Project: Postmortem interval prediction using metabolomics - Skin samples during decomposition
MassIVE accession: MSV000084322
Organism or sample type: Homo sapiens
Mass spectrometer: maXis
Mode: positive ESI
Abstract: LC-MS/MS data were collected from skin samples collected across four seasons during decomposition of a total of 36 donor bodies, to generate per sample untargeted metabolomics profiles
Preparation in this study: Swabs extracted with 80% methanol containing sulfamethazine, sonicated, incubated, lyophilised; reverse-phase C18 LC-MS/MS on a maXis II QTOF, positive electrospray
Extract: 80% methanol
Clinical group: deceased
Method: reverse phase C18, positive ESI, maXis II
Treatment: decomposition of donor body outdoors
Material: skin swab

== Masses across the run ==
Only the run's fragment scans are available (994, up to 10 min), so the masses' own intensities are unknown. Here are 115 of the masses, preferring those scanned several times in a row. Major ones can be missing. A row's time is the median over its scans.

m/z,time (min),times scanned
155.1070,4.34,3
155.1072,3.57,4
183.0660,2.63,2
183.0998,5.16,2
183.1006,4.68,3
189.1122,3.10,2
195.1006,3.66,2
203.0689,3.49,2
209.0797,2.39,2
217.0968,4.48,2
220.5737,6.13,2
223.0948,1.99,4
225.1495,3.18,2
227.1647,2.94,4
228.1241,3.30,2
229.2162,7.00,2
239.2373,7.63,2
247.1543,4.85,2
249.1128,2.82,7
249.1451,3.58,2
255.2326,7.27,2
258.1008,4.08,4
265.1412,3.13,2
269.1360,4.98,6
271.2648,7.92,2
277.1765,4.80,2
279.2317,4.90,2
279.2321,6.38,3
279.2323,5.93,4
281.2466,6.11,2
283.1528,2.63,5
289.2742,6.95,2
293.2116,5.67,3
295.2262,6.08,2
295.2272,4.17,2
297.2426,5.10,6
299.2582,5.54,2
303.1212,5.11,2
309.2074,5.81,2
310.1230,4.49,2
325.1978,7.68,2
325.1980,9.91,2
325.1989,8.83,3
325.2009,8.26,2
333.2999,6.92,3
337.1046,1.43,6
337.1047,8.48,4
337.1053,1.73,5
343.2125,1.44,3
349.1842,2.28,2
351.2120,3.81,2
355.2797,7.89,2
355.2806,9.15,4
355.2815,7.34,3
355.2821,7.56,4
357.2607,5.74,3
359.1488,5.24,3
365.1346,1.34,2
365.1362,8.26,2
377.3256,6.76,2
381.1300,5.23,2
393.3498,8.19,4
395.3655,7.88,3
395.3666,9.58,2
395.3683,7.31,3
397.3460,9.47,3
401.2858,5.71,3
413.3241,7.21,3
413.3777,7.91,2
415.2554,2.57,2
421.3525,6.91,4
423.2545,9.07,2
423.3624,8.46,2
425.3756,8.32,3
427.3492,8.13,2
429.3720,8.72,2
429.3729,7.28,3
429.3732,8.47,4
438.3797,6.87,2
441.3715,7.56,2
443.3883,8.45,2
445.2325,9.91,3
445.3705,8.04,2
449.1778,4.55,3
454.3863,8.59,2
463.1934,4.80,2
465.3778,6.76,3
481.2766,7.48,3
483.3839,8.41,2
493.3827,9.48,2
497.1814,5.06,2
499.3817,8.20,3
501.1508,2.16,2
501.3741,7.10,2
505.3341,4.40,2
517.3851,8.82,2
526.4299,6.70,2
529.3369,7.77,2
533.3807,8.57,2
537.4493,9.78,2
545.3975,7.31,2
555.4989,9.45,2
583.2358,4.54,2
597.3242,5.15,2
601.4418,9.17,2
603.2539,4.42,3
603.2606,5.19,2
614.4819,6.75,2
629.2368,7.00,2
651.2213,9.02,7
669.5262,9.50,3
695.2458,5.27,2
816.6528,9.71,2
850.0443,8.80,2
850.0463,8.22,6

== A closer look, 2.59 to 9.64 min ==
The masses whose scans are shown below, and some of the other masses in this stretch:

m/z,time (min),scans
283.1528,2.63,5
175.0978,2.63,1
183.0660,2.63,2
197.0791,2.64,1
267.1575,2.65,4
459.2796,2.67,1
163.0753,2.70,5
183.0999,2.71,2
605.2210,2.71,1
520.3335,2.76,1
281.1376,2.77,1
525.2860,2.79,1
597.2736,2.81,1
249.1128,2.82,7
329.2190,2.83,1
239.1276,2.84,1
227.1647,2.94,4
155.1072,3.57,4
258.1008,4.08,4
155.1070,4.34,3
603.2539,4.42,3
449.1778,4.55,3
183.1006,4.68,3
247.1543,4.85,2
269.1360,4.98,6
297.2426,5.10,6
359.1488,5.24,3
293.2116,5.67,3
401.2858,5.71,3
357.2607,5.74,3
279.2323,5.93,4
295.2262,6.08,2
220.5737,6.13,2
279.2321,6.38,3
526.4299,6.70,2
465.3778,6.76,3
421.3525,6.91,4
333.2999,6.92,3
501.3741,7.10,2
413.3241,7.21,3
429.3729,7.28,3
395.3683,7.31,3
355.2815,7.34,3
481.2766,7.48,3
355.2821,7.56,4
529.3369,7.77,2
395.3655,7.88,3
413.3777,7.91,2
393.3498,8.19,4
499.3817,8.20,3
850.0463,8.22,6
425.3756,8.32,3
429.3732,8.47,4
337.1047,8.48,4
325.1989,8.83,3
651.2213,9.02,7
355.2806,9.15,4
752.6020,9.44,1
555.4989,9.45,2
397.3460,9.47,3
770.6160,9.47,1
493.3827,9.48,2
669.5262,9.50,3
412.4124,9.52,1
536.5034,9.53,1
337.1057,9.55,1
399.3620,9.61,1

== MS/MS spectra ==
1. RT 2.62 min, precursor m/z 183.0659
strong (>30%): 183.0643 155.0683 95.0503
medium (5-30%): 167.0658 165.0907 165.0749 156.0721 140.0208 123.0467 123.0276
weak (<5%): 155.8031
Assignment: Ion formula probably C9H11O4+.

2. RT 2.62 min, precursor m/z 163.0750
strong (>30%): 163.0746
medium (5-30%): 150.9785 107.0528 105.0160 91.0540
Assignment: Likely formula C10H10O2 ([M+H]+, ion C10H11O2+).

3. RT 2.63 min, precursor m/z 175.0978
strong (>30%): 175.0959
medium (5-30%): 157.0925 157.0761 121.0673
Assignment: The ion is C8H15O4+. A better scan would help confirm this.

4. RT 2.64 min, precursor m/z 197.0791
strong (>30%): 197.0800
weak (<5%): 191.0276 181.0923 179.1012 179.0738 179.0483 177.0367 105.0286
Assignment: The ion is C8H14NaO4+. Another ion of the same compound would help confirm this.

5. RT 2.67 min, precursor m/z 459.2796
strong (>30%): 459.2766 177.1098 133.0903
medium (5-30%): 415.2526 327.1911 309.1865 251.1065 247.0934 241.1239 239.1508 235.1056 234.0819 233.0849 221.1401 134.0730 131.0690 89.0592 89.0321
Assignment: The ion is C20H43O11+.

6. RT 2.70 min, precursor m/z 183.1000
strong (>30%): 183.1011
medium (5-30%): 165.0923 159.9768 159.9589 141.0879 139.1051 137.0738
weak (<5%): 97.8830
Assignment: Ion formula probably C10H15O3+. A better scan would help confirm this.

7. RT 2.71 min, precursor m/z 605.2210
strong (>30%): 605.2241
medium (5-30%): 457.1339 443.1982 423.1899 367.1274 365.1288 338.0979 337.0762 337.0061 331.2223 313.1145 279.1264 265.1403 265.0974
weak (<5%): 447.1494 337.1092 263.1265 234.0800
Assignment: Tentatively Lyoniresinol 9'-glucoside, COc1cc(C2c3c(cc(OC)c(O)c3OC)CC(CO)C2COC2OC(CO)C(O)C(O)C2O)cc(OC)c1O or a related isomer (C28H38O13, [M+Na]+). A better scan would help confirm this. Confidence 0.52.
Peaks: m/z 265.1403 C13H22NaO4+; m/z 313.1145 C11H21O10+; m/z 331.2223 C19H32NaO3+; m/z 337.0061 C10H9O13+; m/z 337.1092 C11H22NaO10+; m/z 365.1288 C11H25O13+; m/z 367.1274 C14H23O11+; m/z 605.2241 precursor

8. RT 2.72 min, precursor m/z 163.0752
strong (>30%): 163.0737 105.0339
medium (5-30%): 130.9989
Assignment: The ion is C10H11O2+. A better scan would help confirm this. Confidence 0.98.
Chance of each structure: Benzoylacetone, CC(=O)CC(=O)c1ccccc1 as [M+H]+, p=0.27; Allyl benzoate, C=CCOC(=O)c1ccccc1 as [M+H]+, p=0.18; 3-hydroxypropyl benzoate, O=C(OCCCO)c1ccccc1 as [M+H-H2O]+, p=0.05; none of these, p=0.50
Peaks: m/z 105.0339 C7H5O+; m/z 163.0737 precursor

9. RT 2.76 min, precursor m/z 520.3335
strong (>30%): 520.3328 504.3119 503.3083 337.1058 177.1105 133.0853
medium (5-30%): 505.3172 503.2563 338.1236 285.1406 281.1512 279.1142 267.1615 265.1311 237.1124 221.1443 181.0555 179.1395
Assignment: Ion formula probably C22H50NO12+. A better scan would help confirm this. Confidence 0.70.
Peaks: m/z 133.0853 C6H13O3+; m/z 177.1105 C8H17O4+; m/z 237.1124 C13H17O4+; m/z 281.1512 C19H21O2+; m/z 503.3083 C22H47O12+; m/z 520.3328 precursor

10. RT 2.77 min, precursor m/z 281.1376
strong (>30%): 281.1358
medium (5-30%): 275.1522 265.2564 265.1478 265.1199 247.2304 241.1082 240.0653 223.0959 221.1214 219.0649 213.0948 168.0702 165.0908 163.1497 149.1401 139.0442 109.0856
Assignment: Ion formula probably C15H21O5+.

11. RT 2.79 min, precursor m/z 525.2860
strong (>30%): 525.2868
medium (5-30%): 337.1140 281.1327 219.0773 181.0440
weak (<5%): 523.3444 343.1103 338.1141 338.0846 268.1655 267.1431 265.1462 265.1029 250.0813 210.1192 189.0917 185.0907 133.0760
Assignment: The ion is C22H46NaO12+. Another ion of the same compound would help confirm this.

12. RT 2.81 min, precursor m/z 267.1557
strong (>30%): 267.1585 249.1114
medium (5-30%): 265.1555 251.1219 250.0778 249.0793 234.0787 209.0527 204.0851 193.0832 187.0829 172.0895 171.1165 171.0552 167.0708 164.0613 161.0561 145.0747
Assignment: Ion formula probably C13H24NaO4+. Another ion of the same compound would help confirm this. Some main peaks are unassigned, so the spectrum may be mixed.

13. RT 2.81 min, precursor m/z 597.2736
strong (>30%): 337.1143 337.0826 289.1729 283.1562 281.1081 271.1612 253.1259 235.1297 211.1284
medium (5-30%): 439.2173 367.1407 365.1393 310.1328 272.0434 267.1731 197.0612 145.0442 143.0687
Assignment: The ion is C26H45O15+. A better scan would help confirm this. Some main peaks are unassigned, so the spectrum may be mixed.

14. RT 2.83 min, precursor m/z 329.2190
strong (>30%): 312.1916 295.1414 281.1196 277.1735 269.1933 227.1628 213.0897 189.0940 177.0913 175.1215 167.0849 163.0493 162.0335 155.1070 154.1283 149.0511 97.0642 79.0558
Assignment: Neutral losses: NH3 to 312.1916. Fragments with one fitting formula: 79.0558 C6H7+. No formula scored well. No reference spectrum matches.

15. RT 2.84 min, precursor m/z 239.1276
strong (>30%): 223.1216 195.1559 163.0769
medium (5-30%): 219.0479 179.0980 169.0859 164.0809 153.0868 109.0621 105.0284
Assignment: The ion is C13H19O4+. A better scan would help confirm this. Some main peaks are unassigned, so the spectrum may be mixed.

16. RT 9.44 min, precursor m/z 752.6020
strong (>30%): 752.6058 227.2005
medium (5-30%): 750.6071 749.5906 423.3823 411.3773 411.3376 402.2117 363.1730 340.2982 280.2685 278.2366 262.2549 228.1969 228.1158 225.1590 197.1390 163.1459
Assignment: Ion formula probably C44H82NO8+. Another ion of the same compound would help confirm this. Confidence 0.61.
Peaks: m/z 227.2005 C14H27O2+; m/z 228.1969 C13H26NO2+; m/z 262.2549 C18H32N+; m/z 340.2982 C24H38N+; m/z 402.2117 C19H32NO8+; m/z 423.3823 C27H51O3+; m/z 752.6058 precursor

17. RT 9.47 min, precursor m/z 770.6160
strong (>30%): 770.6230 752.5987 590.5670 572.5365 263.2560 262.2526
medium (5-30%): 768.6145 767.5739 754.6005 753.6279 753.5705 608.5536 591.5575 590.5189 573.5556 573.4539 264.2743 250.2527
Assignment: Probably HexCer 38:2;O3, C44H83NO9, as [M+H]+. Confidence 0.74.
Peaks: m/z 250.2527 C17H32N+; m/z 262.2526 C18H32N+; m/z 572.5365 C38H70NO2+; m/z 573.5556 C39H73O2+; m/z 590.5189 C37H68NO4+; m/z 590.5670 C42H72N+; m/z 752.5987 C44H82NO8+; m/z 770.6230 precursor

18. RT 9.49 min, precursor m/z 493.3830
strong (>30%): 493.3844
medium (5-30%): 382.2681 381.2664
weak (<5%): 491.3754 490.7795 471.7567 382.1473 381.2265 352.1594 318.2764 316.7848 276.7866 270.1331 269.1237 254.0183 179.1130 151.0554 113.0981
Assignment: Ion formula probably C28H54NaO5+. A better scan would help confirm this.

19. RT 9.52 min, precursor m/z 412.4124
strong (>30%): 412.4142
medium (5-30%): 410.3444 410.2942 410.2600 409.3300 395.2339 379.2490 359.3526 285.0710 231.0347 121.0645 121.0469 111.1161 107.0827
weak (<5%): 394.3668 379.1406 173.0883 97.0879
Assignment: Ion formula probably C26H54NO2+. A better scan would help confirm this.

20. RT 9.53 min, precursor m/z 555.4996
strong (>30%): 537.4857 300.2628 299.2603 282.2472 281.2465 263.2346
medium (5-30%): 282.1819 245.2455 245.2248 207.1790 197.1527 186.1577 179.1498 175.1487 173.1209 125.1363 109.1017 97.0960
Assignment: Ion formula probably C34H67O5+. A better scan would help confirm this. Confidence 0.80.
Peaks: m/z 109.1017 C8H13+; m/z 175.1487 C13H19+; m/z 197.1527 C12H21O2+; m/z 245.2248 C18H29+; m/z 245.2455 C15H33O2+; m/z 263.2346 C18H31O+; m/z 281.2465 C18H33O2+; m/z 299.2603 C18H35O3+; m/z 537.4857 C34H65O4+

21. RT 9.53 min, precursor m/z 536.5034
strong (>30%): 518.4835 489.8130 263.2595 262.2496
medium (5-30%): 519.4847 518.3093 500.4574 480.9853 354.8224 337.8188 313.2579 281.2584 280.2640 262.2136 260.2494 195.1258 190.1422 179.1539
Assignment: Ion formula probably C34H66NO3+. A better scan would help confirm this. Some main peaks are unassigned, so the spectrum may be mixed.

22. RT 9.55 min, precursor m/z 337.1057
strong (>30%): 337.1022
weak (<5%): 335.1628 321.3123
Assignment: Ion formula probably C18H18NaO5+. Another ion of the same compound would help confirm this.

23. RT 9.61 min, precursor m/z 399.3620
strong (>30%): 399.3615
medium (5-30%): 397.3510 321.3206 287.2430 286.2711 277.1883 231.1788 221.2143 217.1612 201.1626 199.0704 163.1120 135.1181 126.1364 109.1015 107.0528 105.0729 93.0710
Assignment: Fragments with one fitting formula: 135.1181 C10H15+, 93.0710 C7H9+. No formula scored well. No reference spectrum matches.

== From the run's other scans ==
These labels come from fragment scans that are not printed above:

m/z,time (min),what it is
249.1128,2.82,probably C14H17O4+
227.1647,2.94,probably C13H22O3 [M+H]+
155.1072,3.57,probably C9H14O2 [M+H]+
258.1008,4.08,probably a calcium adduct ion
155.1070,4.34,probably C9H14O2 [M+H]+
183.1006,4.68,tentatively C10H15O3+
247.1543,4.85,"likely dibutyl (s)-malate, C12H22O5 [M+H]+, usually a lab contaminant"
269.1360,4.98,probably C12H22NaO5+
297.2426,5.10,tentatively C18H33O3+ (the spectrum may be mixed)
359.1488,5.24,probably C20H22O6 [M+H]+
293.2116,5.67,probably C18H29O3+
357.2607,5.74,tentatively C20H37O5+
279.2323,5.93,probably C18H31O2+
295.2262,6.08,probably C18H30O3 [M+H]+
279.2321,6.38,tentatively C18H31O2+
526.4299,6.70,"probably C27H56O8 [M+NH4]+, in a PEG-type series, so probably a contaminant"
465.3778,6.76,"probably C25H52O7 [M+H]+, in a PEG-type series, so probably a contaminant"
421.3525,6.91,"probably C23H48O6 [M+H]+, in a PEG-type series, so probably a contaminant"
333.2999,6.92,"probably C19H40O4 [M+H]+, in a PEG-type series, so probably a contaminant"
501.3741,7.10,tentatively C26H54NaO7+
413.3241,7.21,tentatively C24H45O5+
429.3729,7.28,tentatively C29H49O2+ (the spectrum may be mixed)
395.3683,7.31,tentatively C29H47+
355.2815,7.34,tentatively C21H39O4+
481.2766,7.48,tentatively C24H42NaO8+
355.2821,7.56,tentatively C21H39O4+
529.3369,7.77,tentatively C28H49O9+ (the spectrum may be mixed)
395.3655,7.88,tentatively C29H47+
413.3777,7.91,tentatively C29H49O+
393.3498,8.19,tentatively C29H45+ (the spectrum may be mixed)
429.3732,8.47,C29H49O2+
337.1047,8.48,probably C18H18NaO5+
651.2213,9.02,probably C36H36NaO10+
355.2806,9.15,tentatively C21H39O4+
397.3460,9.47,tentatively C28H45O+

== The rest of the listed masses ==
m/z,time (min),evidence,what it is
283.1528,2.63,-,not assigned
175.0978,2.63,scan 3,probably C8H15O4+
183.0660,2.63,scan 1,tentatively C9H11O4+
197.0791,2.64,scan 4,probably C8H14NaO4+
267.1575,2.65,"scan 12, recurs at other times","tentatively C13H24NaO4+ (the spectrum may be mixed) (perhaps background, or a peak's tail)"
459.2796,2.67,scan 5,probably C20H43O11+
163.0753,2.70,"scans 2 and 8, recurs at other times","probably C10H10O2 [M+H]+ (perhaps background, or a peak's tail)"
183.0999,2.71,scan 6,tentatively C10H15O3+
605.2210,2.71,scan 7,"tentatively Lyoniresinol 9'-glucoside or an isomer, C28H38O13 [M+Na]+"
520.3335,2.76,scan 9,tentatively C22H50NO12+
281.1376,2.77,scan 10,tentatively C15H21O5+
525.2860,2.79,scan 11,probably C22H46NaO12+
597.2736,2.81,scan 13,probably C26H45O15+ (the spectrum may be mixed)
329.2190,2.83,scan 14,not assigned
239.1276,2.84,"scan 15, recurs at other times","probably C13H19O4+ (the spectrum may be mixed) (perhaps background, or a peak's tail)"
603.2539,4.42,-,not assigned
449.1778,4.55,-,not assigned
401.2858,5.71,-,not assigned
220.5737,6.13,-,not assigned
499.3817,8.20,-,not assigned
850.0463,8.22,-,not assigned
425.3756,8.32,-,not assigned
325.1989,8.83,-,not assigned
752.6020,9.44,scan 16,tentatively C44H82NO8+
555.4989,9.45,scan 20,tentatively C34H67O5+
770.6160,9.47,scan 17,"likely HexCer 38:2;O3, C44H83NO9 [M+H]+"
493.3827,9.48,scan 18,tentatively C28H54NaO5+
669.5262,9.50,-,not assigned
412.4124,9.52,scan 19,tentatively C26H54NO2+
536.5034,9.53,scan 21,tentatively C34H66NO3+ (the spectrum may be mixed)
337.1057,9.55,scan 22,tentatively C18H18NaO5+
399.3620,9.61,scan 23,not assigned